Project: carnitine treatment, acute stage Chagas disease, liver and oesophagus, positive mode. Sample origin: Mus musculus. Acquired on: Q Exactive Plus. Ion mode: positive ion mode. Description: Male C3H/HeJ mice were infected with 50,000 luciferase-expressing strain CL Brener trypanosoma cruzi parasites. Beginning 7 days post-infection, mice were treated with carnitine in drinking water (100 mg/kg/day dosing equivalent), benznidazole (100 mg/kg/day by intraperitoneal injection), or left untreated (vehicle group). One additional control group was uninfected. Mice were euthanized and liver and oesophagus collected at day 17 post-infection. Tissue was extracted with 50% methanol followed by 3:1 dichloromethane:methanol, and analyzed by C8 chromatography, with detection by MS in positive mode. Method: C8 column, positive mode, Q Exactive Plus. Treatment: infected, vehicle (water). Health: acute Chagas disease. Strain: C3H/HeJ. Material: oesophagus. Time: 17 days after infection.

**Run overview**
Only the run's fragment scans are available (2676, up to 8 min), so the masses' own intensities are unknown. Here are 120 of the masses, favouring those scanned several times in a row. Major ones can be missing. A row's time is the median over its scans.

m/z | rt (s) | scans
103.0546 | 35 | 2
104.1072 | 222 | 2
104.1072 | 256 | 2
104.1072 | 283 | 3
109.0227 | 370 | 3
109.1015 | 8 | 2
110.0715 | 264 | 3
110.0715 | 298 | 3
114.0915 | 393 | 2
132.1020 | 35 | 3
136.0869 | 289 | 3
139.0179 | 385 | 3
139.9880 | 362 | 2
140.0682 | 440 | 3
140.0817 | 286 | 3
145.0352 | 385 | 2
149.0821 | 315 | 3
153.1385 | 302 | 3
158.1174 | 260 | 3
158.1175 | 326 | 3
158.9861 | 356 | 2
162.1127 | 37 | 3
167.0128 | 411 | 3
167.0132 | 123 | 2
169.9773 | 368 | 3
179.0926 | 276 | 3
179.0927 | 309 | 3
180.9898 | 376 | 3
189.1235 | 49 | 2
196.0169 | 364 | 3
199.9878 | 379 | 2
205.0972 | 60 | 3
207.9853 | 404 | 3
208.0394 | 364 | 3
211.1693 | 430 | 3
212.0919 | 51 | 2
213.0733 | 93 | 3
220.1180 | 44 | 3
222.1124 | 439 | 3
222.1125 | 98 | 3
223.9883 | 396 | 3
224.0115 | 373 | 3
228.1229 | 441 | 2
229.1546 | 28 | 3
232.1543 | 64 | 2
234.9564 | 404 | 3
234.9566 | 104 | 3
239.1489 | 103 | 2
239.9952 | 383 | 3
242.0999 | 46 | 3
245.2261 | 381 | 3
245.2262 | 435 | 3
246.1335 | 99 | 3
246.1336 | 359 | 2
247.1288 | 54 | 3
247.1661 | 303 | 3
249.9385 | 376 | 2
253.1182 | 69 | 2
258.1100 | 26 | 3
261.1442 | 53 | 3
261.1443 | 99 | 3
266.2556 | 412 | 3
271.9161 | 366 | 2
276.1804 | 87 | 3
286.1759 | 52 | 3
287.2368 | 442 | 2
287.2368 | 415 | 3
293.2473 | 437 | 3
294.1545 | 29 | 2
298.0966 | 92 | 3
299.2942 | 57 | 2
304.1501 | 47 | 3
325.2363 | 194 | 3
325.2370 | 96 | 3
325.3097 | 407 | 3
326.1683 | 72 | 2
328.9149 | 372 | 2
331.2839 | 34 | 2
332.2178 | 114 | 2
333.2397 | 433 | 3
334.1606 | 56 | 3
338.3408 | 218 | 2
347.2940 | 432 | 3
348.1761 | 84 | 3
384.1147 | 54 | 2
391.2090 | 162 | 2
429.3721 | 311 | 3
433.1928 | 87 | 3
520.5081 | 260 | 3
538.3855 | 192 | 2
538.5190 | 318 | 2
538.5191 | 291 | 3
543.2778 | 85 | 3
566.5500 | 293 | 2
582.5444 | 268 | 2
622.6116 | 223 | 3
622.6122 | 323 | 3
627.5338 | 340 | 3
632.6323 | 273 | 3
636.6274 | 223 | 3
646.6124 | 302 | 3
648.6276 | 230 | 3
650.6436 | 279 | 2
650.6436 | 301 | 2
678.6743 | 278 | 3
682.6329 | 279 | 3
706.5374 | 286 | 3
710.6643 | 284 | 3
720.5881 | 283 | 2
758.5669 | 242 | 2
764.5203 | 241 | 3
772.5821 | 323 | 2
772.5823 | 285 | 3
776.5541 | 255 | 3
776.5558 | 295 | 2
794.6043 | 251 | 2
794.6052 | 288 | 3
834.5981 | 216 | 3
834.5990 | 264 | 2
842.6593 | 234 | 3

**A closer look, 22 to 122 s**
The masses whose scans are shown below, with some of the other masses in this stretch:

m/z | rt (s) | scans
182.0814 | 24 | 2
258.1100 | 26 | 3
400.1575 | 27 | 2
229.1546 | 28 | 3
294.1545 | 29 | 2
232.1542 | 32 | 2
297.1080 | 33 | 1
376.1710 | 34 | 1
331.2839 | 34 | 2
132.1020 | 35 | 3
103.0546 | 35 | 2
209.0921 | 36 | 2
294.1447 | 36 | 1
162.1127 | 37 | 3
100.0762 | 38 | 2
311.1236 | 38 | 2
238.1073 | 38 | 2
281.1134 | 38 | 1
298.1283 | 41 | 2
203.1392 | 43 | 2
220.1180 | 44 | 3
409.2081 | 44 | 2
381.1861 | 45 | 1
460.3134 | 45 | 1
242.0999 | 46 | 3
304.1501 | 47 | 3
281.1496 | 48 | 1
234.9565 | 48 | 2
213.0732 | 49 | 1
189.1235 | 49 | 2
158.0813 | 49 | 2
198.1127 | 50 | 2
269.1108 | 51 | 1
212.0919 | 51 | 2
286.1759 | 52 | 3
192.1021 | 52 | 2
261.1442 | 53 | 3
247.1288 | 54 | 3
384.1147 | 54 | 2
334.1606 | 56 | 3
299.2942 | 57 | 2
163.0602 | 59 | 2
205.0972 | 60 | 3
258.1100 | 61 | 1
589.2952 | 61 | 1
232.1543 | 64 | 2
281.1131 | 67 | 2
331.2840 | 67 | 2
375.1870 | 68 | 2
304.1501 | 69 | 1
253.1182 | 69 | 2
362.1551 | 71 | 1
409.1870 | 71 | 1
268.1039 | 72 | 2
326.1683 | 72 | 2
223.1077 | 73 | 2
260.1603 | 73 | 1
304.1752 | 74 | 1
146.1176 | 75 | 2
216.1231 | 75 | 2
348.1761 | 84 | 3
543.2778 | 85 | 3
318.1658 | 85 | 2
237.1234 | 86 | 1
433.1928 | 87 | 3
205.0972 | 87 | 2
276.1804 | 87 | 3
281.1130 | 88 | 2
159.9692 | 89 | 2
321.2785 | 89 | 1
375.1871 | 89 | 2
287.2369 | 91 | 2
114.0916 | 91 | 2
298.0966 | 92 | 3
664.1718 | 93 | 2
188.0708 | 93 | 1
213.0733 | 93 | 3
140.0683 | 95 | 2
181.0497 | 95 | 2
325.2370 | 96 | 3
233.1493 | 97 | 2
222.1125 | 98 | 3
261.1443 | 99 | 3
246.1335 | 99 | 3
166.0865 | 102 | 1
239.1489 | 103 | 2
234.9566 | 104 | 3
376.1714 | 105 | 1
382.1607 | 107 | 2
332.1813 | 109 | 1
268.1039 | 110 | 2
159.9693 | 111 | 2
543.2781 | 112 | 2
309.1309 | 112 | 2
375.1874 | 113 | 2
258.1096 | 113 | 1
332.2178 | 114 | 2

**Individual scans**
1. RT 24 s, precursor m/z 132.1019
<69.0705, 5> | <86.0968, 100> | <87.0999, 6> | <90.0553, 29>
Tentatively Leucine, CC(C)CC(N)C(=O)O or a related isomer (C6H13NO2, [M+H]+). Estimated probability 0.56. Likely class: Carboxylic acids and derivatives.
Annotated peaks:
  69.0705: C5H9+ (loss of CH5NO2)
  86.0968: C5H12N+ (loss of CH2O2)
  90.0553: C3H8NO2+ (loss of C3H6)

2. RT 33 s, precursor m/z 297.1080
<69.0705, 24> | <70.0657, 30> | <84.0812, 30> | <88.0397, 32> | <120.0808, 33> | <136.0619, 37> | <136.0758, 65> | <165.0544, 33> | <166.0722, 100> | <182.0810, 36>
Best ion formula, uncertain: C13H17N2O6+. Estimated probability 0.56.
Annotated peaks:
  69.0705: C5H9+
  70.0657: C4H8N+
  84.0812: C5H10N+
  88.0397: C3H6NO2+
  120.0808: C8H10N+
  136.0758: C8H10NO+
  165.0544: C9H9O3+
  166.0722: C5H12NO5+
  182.0810: C9H12NO3+
Chance of each structure for C13H16N2O6 [M+H]+:
  Aspartyltyrosine, NC(CC(=O)O)C(=O)NC(Cc1ccc(O)cc1)C(=O)O (34%)
  NC(CC(=O)NC(Cc1ccc(O)cc1)C(=O)O)C(=O)O (4%)
  not listed (62%)

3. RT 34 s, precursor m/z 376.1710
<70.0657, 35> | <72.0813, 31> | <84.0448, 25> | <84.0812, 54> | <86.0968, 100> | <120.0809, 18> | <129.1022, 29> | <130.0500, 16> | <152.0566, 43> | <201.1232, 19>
Tentatively Leu-Asp-Glu, CC(C)CC(N)C(=O)NC(CC(=O)O)C(=O)NC(CCC(=O)O)C(=O)O or a related isomer (C15H25N3O8, [M+H]+). Estimated probability 0.52. Likely class: Polypeptides.
Annotated peaks:
  70.0657: C4H8N+
  72.0813: C4H10N+
  84.0448: C4H6NO+
  84.0812: C5H10N+
  86.0968: C5H12N+
  120.0809: C8H10N+
  129.1022: C6H13N2O+
  130.0500: C5H8NO3+
  152.0566: C4H10NO5+
  201.1232: C9H17N2O3+
Chance of each structure for C15H25N3O8 [M+H]+:
  Leu-Asp-Glu, CC(C)CC(N)C(=O)NC(CC(=O)O)C(=O)NC(CCC(=O)O)C(=O)O (8%)
  Leu-Glu-Asp, CC(C)CC(N)C(=O)NC(CCC(=O)O)C(=O)NC(CC(=O)O)C(=O)O (8%)
  not listed (84%)

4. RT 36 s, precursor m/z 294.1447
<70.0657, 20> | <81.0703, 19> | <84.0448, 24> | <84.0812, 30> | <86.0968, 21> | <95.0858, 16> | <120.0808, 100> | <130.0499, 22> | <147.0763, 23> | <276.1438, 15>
Tentatively Phe-Gln, NC(=O)CCC(NC(=O)C(N)Cc1ccccc1)C(=O)O or a related isomer (C14H19N3O4, [M+H]+). Estimated probability 0.59. Likely class: Carboxylic acids and derivatives.
Annotated peaks:
  70.0657: C4H8N+
  81.0703: C6H9+
  84.0448: C4H6NO+
  84.0812: C5H10N+
  86.0968: C5H12N+
  95.0858: C7H11+
  120.0808: C8H10N+
  130.0499: C5H8NO3+
  147.0763: C5H11N2O3+
Chance of each structure for C14H19N3O4 [M+H]+:
  Phe-Gln, NC(=O)CCC(NC(=O)C(N)Cc1ccccc1)C(=O)O (47%)
  Phenylalanyl-Gamma-glutamate, NC(CCC(=O)NC(=O)C(N)Cc1ccccc1)C(=O)O (7%)
  not listed (46%)

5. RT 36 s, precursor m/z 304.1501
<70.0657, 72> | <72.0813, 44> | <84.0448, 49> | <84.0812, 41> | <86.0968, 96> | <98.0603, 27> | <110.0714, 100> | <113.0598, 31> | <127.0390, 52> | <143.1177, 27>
Best ion formula, uncertain: C12H22N3O6+. A better scan would help confirm this. Estimated probability 0.79.
Annotated peaks:
  70.0657: C4H8N+
  72.0813: C4H10N+
  84.0448: C4H6NO+
  84.0812: C5H10N+
  86.0968: C5H12N+
  98.0603: C5H8NO+
  110.0714: C5H8N3+
  113.0598: C6H9O2+
  127.0390: C6H7O3+
  143.1177: C7H15N2O+

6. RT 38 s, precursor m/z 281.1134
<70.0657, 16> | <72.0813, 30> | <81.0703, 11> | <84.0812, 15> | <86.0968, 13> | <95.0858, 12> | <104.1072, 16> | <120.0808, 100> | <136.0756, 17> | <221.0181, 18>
[M+H]+ of C13H16N2O5; probably H-phe-asp-oh, NC(Cc1ccccc1)C(=O)NC(CC(=O)O)C(=O)O or a near isomer. Estimated probability 0.73. Likely class: Carboxylic acids and derivatives.
Annotated peaks:
  70.0657: C4H8N+
  72.0813: C4H10N+
  81.0703: C6H9+
  84.0812: C5H10N+
  86.0968: C5H12N+
  95.0858: C7H11+
  120.0808: C8H10N+
  136.0756: C8H10NO+

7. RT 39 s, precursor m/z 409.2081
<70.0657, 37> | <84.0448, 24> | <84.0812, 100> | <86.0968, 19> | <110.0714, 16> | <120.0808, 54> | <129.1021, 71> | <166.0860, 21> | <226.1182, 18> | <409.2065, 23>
[M+H]+ of C19H28N4O6; probably Asp-Lys-Phe, NCCCCC(NC(=O)C(N)CC(=O)O)C(=O)NC(Cc1ccccc1)C(=O)O or a near isomer. Estimated probability 0.75. Likely class: Polypeptides.
Annotated peaks:
  70.0657: C4H8N+
  84.0448: C4H6NO+
  84.0812: C5H10N+
  86.0968: C5H12N+
  110.0714: C5H8N3+
  120.0808: C8H10N+
  129.1021: C6H13N2O+
  166.0860: C9H12NO2+
  226.1182: C10H16N3O3+
  409.2065: precursor

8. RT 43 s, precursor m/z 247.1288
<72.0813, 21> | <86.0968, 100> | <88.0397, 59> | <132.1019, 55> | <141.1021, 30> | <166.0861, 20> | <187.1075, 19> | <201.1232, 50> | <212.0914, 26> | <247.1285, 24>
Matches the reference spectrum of aspartylleucine. Formula C10H18N2O5, ion [M+H]+, structure CC(C)CC(NC(=O)C(N)CC(=O)O)C(=O)O. No standard was run, so an isomer is possible. Belongs to Organic acids and derivatives / Carboxylic acids and derivatives.
Annotated peaks:
  72.0813: C4H10N+
  86.0968: C5H12N+
  88.0397: C3H6NO2+
  132.1019: C6H14NO2+
  141.1021: C7H13N2O+
  166.0861: C9H12NO2+
  187.1075: C8H15N2O3+ (loss of C2H4O2)
  201.1232: C9H17N2O3+ (loss of CH2O2)
  212.0914: C10H14NO4+ (loss of H2O + NH3)
  247.1285: precursor

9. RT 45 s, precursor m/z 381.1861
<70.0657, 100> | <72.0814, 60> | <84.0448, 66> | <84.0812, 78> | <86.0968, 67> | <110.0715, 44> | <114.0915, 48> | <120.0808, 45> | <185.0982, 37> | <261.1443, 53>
Best ion formula, uncertain: C15H29N2O9+. The call may need more than this one scan. Estimated probability 0.53.
Annotated peaks:
  70.0657: C4H8N+
  72.0814: C4H10N+
  84.0448: C4H6NO+
  84.0812: C5H10N+
  86.0968: C5H12N+
  114.0915: C6H12NO+
  120.0808: C8H10N+
  261.1443: C11H21N2O5+

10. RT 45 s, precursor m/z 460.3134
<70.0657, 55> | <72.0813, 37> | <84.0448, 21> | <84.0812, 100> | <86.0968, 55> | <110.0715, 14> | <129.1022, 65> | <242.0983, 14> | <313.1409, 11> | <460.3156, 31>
Likely formula C21H41N5O6 ([M+H]+, ion C21H42N5O6+). Estimated probability 0.90.
Annotated peaks:
  70.0657: C4H8N+
  72.0813: C4H10N+
  84.0448: C4H6NO+
  84.0812: C5H10N+
  86.0968: C5H12N+
  110.0715: C5H8N3+
  129.1022: C6H13N2O+
  460.3156: precursor
Chance of each structure for C21H41N5O6 [M+H]+:
  CC(C)CC(NC(=O)C(NC(=O)C(N)CCCCN)C(C)C)C(=O)NC(C(=O)O)C(C)O (in silico) (8%)
  CCC(C)C(NC(=O)C(NC(=O)C(N)CCCCN)C(C)C)C(=O)NC(C(=O)O)C(C)O (in silico) (3%)
  not listed (89%)

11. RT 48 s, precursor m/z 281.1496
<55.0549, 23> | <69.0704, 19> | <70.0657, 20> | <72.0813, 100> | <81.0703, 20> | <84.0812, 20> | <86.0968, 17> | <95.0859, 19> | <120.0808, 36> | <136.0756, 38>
Tentatively Val-Tyr, CC(C)C(N)C(=O)NC(Cc1ccc(O)cc1)C(=O)O or a related isomer (C14H20N2O4, [M+H]+). Estimated probability 0.52. Likely class: Carboxylic acids and derivatives.
Annotated peaks:
  55.0549: C4H7+
  69.0704: C5H9+
  70.0657: C4H8N+
  72.0813: C4H10N+
  81.0703: C6H9+
  84.0812: C5H10N+
  86.0968: C5H12N+
  95.0859: C7H11+
  120.0808: C8H10N+
  136.0756: C8H10NO+

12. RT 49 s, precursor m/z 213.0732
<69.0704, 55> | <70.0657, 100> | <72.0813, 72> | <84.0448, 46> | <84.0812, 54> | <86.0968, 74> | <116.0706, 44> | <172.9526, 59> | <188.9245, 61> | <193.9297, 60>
Best ion formula, uncertain: C6H14KN4O2+. The call may need more than this one scan. Estimated probability 0.51.
Annotated peaks:
  70.0657: C4H8N+
  72.0813: C4H10N+
  84.0448: C4H6NO+
  84.0812: C5H10N+
  86.0968: C5H12N+
  116.0706: C5H10NO2+ (loss of CH4KN3)
Chance of each structure for C6H14N4O2 [M+K]+:
  Arginine, NC(N)=NCCCC(N)C(=O)O (19%)
  not listed (81%)

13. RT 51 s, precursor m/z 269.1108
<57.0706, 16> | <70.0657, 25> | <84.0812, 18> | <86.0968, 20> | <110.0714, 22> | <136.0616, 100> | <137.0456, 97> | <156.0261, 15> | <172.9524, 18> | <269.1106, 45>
Comes out with scan 8, and together they fit one molecule, C10H18N2O5, as [M+H]+ there and [M+Na]+ here. The ion is then C10H18N2NaO5+.
Annotated peaks:
  57.0706: C4H9+
  70.0657: C4H8N+
  84.0812: C5H10N+
  86.0968: C5H12N+
  136.0616: C4H10NO4+
  137.0456: C4H9O5+
  156.0261: C4H7NNaO4+
  269.1106: precursor

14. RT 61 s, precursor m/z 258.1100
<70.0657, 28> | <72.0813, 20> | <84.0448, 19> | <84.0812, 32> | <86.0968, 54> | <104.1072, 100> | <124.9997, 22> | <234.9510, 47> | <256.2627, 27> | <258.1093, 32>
Ion formula C8H21NO6P+; adduct and structure open. Estimated probability 0.94.
Annotated peaks:
  70.0657: C4H8N+
  72.0813: C4H10N+
  84.0448: C4H6NO+
  84.0812: C5H10N+
  86.0968: C5H12N+
  104.1072: C5H14NO+
  124.9997: C2H6O4P+
  258.1093: precursor

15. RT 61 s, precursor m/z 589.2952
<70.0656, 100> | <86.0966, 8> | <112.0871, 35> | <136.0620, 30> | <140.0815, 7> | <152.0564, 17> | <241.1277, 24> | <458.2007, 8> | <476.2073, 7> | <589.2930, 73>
Low-mass fragments fit 140.0815 C6H10N3O+, 136.0620 C5H6N5+, 112.0871 C5H10N3+, 86.0966 C5H12N+, 70.0656 C4H8N+.

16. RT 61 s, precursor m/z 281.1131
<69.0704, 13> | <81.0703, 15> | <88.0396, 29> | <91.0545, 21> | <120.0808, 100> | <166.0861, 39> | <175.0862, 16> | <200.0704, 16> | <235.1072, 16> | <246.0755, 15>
C13H16N2O5, [M+H]+: Asp-Phe or an isomer (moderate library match). C(N)(CC(=O)O)C(=O)NC(Cc1ccccc1)C(=O)O. Class: Carboxylic acids and derivatives.
Annotated peaks:
  88.0396: C3H6NO2+
  91.0545: C7H7+
  120.0808: C8H10N+
  166.0861: C9H12NO2+
  175.0862: C10H11N2O+
  200.0704: C12H10NO2+
  235.1072: C12H15N2O3+ (loss of CH2O2)
  246.0755: C13H12NO4+ (loss of H2O + NH3)

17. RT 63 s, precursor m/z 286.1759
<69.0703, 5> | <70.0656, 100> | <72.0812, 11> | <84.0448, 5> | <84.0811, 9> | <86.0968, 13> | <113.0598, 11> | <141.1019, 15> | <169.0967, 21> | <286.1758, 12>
[M+H]+ of C13H23N3O4; probably Pro-Ala-Val, CC(NC(=O)C1CCCN1)C(=O)NC(C(=O)O)C(C)C or a near isomer. Estimated probability 0.70. Likely class: Carboxylic acids and derivatives.
Annotated peaks:
  69.0703: C5H9+
  70.0656: C4H8N+
  72.0812: C4H10N+
  84.0448: C4H6NO+
  84.0811: C5H10N+
  86.0968: C5H12N+
  113.0598: C6H9O2+
  141.1019: C7H13N2O+
  169.0967: C8H13N2O2+
  286.1758: precursor

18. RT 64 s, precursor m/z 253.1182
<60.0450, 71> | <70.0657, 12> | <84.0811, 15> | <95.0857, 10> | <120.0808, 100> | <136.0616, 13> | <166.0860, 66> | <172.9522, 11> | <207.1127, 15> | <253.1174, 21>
[M+H]+ of C12H16N2O4. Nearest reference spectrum Ser-phe, NC(CO)C(=O)NC(Cc1ccccc1)C(=O)O; the fit is partial, so an isomer is as likely. Compound class: Carboxylic acids and derivatives.
Annotated peaks:
  60.0450: C2H6NO+
  70.0657: C4H8N+
  84.0811: C5H10N+
  95.0857: C7H11+
  120.0808: C8H10N+
  166.0860: C9H12NO2+ (loss of C3H5NO2)
  207.1127: C11H15N2O2+ (loss of CH2O2)
  253.1174: precursor

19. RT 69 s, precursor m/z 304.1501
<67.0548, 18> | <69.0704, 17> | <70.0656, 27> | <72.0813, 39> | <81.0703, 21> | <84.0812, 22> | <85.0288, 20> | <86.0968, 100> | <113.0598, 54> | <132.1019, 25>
Likely formula C12H21N3O6 ([M+H]+, ion C12H22N3O6+). Estimated probability 0.93.
Annotated peaks:
  67.0548: C5H7+
  69.0704: C5H9+
  70.0656: C4H8N+
  72.0813: C4H10N+
  81.0703: C6H9+
  84.0812: C5H10N+
  85.0288: C4H5O2+
  86.0968: C5H12N+
  113.0598: C6H9O2+
  132.1019: C6H14NO2+
Chance of each structure for C12H21N3O6 [M+H]+:
  Gly-Asp-Ile, CCC(C)C(NC(=O)C(CC(=O)O)NC(=O)CN)C(=O)O (8%)
  Gly-Asp-Leu, CC(C)CC(NC(=O)C(CC(=O)O)NC(=O)CN)C(=O)O (5%)
  not listed (87%)

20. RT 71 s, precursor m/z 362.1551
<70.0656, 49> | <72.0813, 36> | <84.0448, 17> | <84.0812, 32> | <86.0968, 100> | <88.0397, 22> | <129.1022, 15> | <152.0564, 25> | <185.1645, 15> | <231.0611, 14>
Likely formula C14H23N3O8 ([M+H]+, ion C14H24N3O8+). Estimated probability 0.91.
Annotated peaks:
  70.0656: C4H8N+
  72.0813: C4H10N+
  84.0448: C4H6NO+
  84.0812: C5H10N+
  86.0968: C5H12N+
  88.0397: C3H6NO2+
  129.1022: C6H13N2O+
  152.0564: C4H10NO5+
  185.1645: C10H21N2O+
  231.0611: C8H11N2O6+
Chance of each structure for C14H23N3O8 [M+H]+:
  Asp-Asp-Ile, CCC(C)C(NC(=O)C(CC(=O)O)NC(=O)C(N)CC(=O)O)C(=O)O (8%)
  Asp-Asp-Leu, CC(C)CC(NC(=O)C(CC(=O)O)NC(=O)C(N)CC(=O)O)C(=O)O (6%)
  not listed (86%)

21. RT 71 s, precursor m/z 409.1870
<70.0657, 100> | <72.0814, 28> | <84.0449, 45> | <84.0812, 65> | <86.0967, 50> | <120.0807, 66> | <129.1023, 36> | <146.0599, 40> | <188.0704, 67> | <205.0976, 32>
Ion formula C22H25N4O4+; adduct and structure open. Estimated probability 0.91.
Annotated peaks:
  70.0657: C4H8N+
  72.0814: C4H10N+
  84.0449: C4H6NO+
  84.0812: C5H10N+
  86.0967: C5H12N+
  120.0807: C8H10N+
  129.1023: C6H13N2O+
  146.0599: C9H8NO+
  188.0704: C11H10NO2+
  205.0976: C11H13N2O2+
Chance of each structure for C22H24N4O4 [M+H]+:
  NCC(=O)NC(Cc1ccccc1)C(=O)NC(Cc1c[nH]c2ccccc12)C(=O)O (18%)
  NC(Cc1ccccc1)C(=O)NCC(=O)NC(Cc1c[nH]c2ccccc12)C(=O)O (9%)
  not listed (73%)

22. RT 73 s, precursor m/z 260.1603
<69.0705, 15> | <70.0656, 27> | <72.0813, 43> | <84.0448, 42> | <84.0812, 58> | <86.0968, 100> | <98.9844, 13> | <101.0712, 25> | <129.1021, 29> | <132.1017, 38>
Likely formula C11H21N3O4 ([M+H]+, ion C11H22N3O4+). Estimated probability 0.94. Likely class: Carboxylic acids and derivatives.
Annotated peaks:
  69.0705: C5H9+
  70.0656: C4H8N+
  72.0813: C4H10N+
  84.0448: C4H6NO+
  84.0812: C5H10N+
  86.0968: C5H12N+
  101.0712: C4H9N2O+
  129.1021: C6H13N2O+
  132.1017: C6H14NO2+
Chance of each structure for C11H21N3O4 [M+H]+:
  Gln-Ile, CCC(C)C(NC(=O)C(N)CCC(N)=O)C(=O)O (32%)
  Gln-Leu, CC(C)CC(NC(=O)C(N)CCC(N)=O)C(=O)O (4%)
  not listed (64%)

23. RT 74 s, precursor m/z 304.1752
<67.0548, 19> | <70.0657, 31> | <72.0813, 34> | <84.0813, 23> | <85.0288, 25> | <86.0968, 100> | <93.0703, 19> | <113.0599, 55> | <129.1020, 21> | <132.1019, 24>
Best ion formula, uncertain: C14H26NO6+. Estimated probability 0.67.
Annotated peaks:
  67.0548: C5H7+
  70.0657: C4H8N+
  72.0813: C4H10N+
  84.0813: C5H10N+
  85.0288: C4H5O2+
  86.0968: C5H12N+
  93.0703: C7H9+
  113.0599: C6H9O2+
  132.1019: C6H14NO2+

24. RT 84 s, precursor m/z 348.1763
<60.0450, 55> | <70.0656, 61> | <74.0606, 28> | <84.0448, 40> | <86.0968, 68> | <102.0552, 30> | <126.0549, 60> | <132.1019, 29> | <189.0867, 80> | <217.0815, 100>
Likely formula C14H25N3O7 ([M+H]+, ion C14H26N3O7+). Estimated probability 0.96.
Annotated peaks:
  60.0450: C2H6NO+
  70.0656: C4H8N+
  74.0606: C3H8NO+
  84.0448: C4H6NO+
  86.0968: C5H12N+
  102.0552: C4H8NO2+
  126.0549: C6H8NO2+
  132.1019: C6H14NO2+
  189.0867: C7H13N2O4+
  217.0815: C8H13N2O5+

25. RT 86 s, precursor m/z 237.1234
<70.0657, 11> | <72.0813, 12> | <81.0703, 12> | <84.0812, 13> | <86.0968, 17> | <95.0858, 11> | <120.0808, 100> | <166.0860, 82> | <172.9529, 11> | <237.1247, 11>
Likely formula C12H16N2O3 ([M+H]+, ion C12H17N2O3+). Estimated probability 0.93. Likely class: Carboxylic acids and derivatives.
Annotated peaks:
  70.0657: C4H8N+
  72.0813: C4H10N+
  81.0703: C6H9+
  84.0812: C5H10N+
  86.0968: C5H12N+
  95.0858: C7H11+
  120.0808: C8H10N+
  166.0860: C9H12NO2+ (loss of C3H5NO)
  237.1247: precursor
Chance of each structure for C12H16N2O3 [M+H]+:
  Ala-phe, CC(N)C(=O)NC(Cc1ccccc1)C(=O)O (26%)
  beta-Ala-Phe, NCCC(=O)NC(Cc1ccccc1)C(=O)O (5%)
  2-[[2-(methylamino)acetyl]amino]-3-phenylpropanoic acid, CNCC(=O)NC(Cc1ccccc1)C(=O)O (in silico) (3%)
  not listed (66%)

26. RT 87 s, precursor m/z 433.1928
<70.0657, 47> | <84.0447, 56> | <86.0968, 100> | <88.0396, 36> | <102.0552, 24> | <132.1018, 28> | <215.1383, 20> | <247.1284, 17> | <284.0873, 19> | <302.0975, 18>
Likely formula C17H28N4O9 ([M+H]+, ion C17H29N4O9+). A better scan would help confirm this. Estimated probability 0.88.
Annotated peaks:
  70.0657: C4H8N+
  84.0447: C4H6NO+
  86.0968: C5H12N+
  88.0396: C3H6NO2+
  102.0552: C4H8NO2+
  132.1018: C6H14NO2+
  215.1383: C10H19N2O3+
  247.1284: C10H19N2O5+
  284.0873: C11H14N3O6+
  302.0975: C11H16N3O7+

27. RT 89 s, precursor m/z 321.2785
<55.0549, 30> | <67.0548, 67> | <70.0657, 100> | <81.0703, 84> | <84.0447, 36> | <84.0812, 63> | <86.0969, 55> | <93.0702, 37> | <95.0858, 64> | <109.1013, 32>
Low-mass fragments fit 109.1013 C8H13+, 95.0858 C7H11+, 93.0702 C7H9+, 86.0969 C5H12N+, 84.0812 C5H10N+, 84.0447 C4H6NO+, 81.0703 C6H9+, 70.0657 C4H8N+, 67.0548 C5H7+, 55.0549 C4H7+.

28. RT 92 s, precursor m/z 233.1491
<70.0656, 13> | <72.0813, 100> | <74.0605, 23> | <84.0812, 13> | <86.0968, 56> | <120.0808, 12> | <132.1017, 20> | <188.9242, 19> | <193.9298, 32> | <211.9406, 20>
Ion formula C10H21N2O4+; adduct and structure open. Estimated probability 0.99. Likely class: Carboxylic acids and derivatives.
Annotated peaks:
  70.0656: C4H8N+
  72.0813: C4H10N+
  74.0605: C3H8NO+
  84.0812: C5H10N+
  86.0968: C5H12N+
  120.0808: C8H10N+
  132.1017: C6H14NO2+

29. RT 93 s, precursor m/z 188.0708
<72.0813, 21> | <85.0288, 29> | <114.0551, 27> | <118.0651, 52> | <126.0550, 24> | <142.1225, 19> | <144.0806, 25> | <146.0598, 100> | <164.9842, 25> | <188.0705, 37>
Ion formula C11H10NO2+; adduct and structure open. Estimated probability 0.97.
Annotated peaks:
  85.0288: C4H5O2+
  118.0651: C8H8N+ (loss of C3H2O2)
  144.0806: C10H10N+ (loss of CO2)
  146.0598: C9H8NO+ (loss of C2H2O)
  188.0705: precursor

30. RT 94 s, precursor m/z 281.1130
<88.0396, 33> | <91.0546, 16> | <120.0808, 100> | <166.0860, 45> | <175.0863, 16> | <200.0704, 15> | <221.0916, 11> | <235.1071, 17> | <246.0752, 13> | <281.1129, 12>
Putatively Asp-Phe (C13H16N2O5, [M+H]+): NC(CC(=O)O)C(=O)NC(Cc1ccccc1)C(=O)O. Belongs to Organic acids and derivatives > Carboxylic acids and derivatives.
Annotated peaks:
  88.0396: C3H6NO2+
  91.0546: C7H7+ benzyl/tropylium
  120.0808: C8H10N+ phenylalanine immonium
  166.0860: C9H12NO2+ (*NC(Cc1ccccc1)C(=O)O)
  175.0863: C10H11N2O+
  200.0704: C12H10NO2+
  221.0916: C11H13N2O3+ (*C(N)C(=O)NC(Cc1ccccc1)C(=O)O)
  235.1071: C12H15N2O3+ (loss of CH2O2)
  281.1129: precursor

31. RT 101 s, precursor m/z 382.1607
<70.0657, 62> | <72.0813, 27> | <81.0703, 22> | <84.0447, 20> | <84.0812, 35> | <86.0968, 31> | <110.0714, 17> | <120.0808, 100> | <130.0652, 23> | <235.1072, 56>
Tentatively Asp-Phe-Thr, CC(O)C(NC(=O)C(Cc1ccccc1)NC(=O)C(N)CC(=O)O)C(=O)O or a related isomer (C17H23N3O7, [M+H]+). Estimated probability 0.57. Likely class: Polypeptides.
Annotated peaks:
  70.0657: C4H8N+
  72.0813: C4H10N+
  81.0703: C6H9+
  84.0447: C4H6NO+
  84.0812: C5H10N+
  86.0968: C5H12N+
  110.0714: C5H8N3+
  120.0808: C8H10N+
  130.0652: C9H8N+
  235.1072: C12H15N2O3+

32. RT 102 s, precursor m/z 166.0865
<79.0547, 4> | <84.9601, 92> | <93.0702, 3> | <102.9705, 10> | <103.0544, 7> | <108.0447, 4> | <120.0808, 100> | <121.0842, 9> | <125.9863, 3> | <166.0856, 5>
Likely formula C9H11NO2 ([M+H]+, ion C9H12NO2+). Some main peaks are unassigned, so the spectrum may be mixed.

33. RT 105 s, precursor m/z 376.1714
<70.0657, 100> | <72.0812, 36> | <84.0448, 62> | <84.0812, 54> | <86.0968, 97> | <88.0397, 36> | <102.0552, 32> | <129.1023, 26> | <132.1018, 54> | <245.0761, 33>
Likely formula C15H25N3O8 ([M+H]+, ion C15H26N3O8+). Estimated probability 0.94. Likely class: Polypeptides.
Annotated peaks:
  70.0657: C4H8N+
  72.0812: C4H10N+
  84.0448: C4H6NO+
  84.0812: C5H10N+
  86.0968: C5H12N+
  88.0397: C3H6NO2+
  102.0552: C4H8NO2+
  129.1023: C6H13N2O+
  132.1018: C6H14NO2+
  245.0761: C9H13N2O6+
Chance of each structure for C15H25N3O8 [M+H]+:
  Asp-Glu-Ile, CCC(C)C(NC(=O)C(CCC(=O)O)NC(=O)C(N)CC(=O)O)C(=O)O (12%)
  Asp-Glu-Leu, CC(C)CC(NC(=O)C(CCC(=O)O)NC(=O)C(N)CC(=O)O)C(=O)O (10%)
  Glu-Asp-Leu, CC(C)CC(NC(=O)C(CC(=O)O)NC(=O)C(N)CCC(=O)O)C(=O)O (3%)
  not listed (75%)

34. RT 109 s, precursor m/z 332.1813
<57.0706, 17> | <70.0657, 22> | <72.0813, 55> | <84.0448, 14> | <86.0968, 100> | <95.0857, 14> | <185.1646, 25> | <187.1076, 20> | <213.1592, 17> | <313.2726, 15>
Likely formula C14H25N3O6 ([M+H]+, ion C14H26N3O6+). Estimated probability 0.94.
Annotated peaks:
  57.0706: C4H9+
  70.0657: C4H8N+
  72.0813: C4H10N+
  84.0448: C4H6NO+
  86.0968: C5H12N+
  95.0857: C7H11+
  185.1646: C10H21N2O+
  187.1076: C8H15N2O3+
  213.1592: C11H21N2O2+

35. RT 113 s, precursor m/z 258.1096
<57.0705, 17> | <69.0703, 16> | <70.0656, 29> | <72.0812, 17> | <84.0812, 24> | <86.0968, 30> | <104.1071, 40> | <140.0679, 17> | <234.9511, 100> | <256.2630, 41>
Ion formula C8H21NO6P+; adduct and structure open. A better scan would help confirm this. Estimated probability 0.90.
Annotated peaks:
  57.0705: C4H9+
  69.0703: C5H9+
  70.0656: C4H8N+
  72.0812: C4H10N+
  84.0812: C5H10N+
  86.0968: C5H12N+
  104.1071: C5H14NO+

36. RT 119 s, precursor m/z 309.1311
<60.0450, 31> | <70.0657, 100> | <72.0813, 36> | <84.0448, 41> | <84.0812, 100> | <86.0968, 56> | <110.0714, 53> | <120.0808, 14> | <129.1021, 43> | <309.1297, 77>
Low-mass fragments fit 120.0808 C8H10N+, 110.0714 C5H8N3+, 86.0968 C5H12N+, 84.0812 C5H10N+, 84.0448 C4H6NO+, 72.0813 C4H10N+, 70.0657 C4H8N+, 60.0450 C2H6NO+.

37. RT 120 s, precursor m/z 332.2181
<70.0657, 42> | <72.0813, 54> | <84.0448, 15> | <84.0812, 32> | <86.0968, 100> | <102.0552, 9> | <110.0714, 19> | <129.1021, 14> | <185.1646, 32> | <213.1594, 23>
Likely formula C15H29N3O5 ([M+H]+, ion C15H30N3O5+). Estimated probability 0.92.
Annotated peaks:
  70.0657: C4H8N+
  72.0813: C4H10N+
  84.0448: C4H6NO+
  84.0812: C5H10N+
  86.0968: C5H12N+
  102.0552: C4H8NO2+
  110.0714: C5H8N3+
  129.1021: C6H13N2O+
  185.1646: C10H21N2O+
  213.1594: C11H21N2O2+

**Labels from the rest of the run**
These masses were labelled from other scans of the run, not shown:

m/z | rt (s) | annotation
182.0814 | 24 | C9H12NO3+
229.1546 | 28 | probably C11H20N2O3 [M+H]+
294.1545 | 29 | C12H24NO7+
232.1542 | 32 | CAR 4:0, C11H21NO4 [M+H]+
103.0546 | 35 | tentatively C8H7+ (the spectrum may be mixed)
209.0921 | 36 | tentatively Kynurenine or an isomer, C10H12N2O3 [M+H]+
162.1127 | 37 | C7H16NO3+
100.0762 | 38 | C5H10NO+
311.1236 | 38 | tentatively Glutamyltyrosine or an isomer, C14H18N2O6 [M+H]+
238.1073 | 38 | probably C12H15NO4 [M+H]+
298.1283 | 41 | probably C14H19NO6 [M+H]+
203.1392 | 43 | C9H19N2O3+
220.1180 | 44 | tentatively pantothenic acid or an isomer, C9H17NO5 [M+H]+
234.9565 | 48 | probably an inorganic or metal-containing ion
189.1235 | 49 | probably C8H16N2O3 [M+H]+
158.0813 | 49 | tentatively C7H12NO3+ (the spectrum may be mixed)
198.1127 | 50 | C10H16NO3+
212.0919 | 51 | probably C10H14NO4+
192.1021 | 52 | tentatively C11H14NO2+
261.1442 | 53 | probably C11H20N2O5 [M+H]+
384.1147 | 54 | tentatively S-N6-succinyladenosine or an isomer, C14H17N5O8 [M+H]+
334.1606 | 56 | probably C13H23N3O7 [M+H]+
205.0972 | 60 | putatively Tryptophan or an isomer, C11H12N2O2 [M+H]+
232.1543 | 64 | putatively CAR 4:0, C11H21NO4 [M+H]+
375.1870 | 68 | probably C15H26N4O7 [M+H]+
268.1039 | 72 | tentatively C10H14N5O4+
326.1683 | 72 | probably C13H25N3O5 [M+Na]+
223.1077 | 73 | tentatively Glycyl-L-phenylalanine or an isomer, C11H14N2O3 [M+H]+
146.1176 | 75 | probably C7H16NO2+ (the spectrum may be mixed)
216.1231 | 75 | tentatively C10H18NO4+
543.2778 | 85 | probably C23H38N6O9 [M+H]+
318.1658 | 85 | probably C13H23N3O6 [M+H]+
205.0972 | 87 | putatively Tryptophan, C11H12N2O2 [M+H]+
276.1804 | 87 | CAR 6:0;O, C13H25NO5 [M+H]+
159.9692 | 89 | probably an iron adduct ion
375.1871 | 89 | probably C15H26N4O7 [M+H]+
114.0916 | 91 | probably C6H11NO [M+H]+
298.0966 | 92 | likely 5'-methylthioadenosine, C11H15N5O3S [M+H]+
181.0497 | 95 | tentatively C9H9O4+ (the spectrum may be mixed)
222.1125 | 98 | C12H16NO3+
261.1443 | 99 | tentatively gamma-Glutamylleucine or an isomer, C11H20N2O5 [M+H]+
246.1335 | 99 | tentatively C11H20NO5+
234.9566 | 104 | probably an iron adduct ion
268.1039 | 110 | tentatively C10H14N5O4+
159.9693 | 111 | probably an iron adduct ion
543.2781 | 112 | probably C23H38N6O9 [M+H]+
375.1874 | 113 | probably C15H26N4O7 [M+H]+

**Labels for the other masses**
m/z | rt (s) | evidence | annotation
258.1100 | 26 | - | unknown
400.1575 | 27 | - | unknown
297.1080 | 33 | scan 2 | tentatively C13H17N2O6+
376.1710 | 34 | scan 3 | tentatively Leu-Asp-Glu or an isomer, C15H25N3O8 [M+H]+
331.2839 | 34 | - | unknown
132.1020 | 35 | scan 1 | tentatively Leucine or an isomer, C6H13NO2 [M+H]+
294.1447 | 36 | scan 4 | tentatively Phe-Gln or an isomer, C14H19N3O4 [M+H]+
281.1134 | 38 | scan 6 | likely H-phe-asp-oh or an isomer, C13H16N2O5 [M+H]+
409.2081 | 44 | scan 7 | likely Asp-Lys-Phe or an isomer, C19H28N4O6 [M+H]+
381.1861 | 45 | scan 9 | tentatively C15H29N2O9+
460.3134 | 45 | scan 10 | probably C21H41N5O6 [M+H]+
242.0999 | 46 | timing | probably [M+Na]+ of the molecule that gives 220.1180 (tentatively pantothenic acid or an isomer)
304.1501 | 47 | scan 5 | tentatively C12H22N3O6+
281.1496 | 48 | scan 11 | tentatively Val-Tyr or an isomer, C14H20N2O4 [M+H]+
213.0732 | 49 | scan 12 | tentatively C6H14KN4O2+
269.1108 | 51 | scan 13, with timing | probably [M+Na]+ of the molecule that gives 247.1288 (putatively aspartylleucine or an isomer)
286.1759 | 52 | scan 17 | likely Pro-Ala-Val or an isomer, C13H23N3O4 [M+H]+
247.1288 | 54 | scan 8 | putatively aspartylleucine or an isomer, C10H18N2O5 [M+H]+
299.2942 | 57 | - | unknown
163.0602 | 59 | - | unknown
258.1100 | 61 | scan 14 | C8H21NO6P+
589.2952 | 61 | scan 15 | unknown
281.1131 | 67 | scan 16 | tentatively Asp-Phe or an isomer, C13H16N2O5 [M+H]+
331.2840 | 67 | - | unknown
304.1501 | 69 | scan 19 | probably C12H21N3O6 [M+H]+
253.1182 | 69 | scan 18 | tentatively Ser-phe or an isomer, C12H16N2O4 [M+H]+
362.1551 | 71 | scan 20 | probably C14H23N3O8 [M+H]+
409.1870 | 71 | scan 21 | C22H25N4O4+
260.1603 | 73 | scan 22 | probably C11H21N3O4 [M+H]+
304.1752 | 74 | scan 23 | tentatively C14H26NO6+
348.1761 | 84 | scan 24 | probably C14H25N3O7 [M+H]+
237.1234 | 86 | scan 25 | probably C12H16N2O3 [M+H]+
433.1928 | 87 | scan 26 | probably C17H28N4O9 [M+H]+
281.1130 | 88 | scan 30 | putatively Asp-Phe, C13H16N2O5 [M+H]+
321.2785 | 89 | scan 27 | unknown
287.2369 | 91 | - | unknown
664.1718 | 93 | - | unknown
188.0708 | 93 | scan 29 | C11H10NO2+
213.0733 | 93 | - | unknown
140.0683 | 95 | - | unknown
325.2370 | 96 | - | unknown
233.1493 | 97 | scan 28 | C10H21N2O4+
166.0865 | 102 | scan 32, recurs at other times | probably C9H11NO2 [M+H]+ (the spectrum may be mixed) (perhaps background, or a peak's tail)
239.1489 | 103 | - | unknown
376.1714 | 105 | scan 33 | probably C15H25N3O8 [M+H]+
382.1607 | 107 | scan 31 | tentatively Asp-Phe-Thr or an isomer, C17H23N3O7 [M+H]+
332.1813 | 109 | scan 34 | probably C14H25N3O6 [M+H]+
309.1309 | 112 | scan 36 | unknown
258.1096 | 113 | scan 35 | probably C8H21NO6P+
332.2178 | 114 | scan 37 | probably C15H29N3O5 [M+H]+

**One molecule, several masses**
- At 44 s, 2 masses probably come from one molecule, tentatively pantothenic acid or an isomer (C9H17NO5): 220.1180 [M+H]+ and 242.0999 [M+Na]+.
- At 54 s, 2 masses probably come from one molecule, putatively aspartylleucine or an isomer (C10H18N2O5): 247.1288 [M+H]+ and 269.1108 [M+Na]+.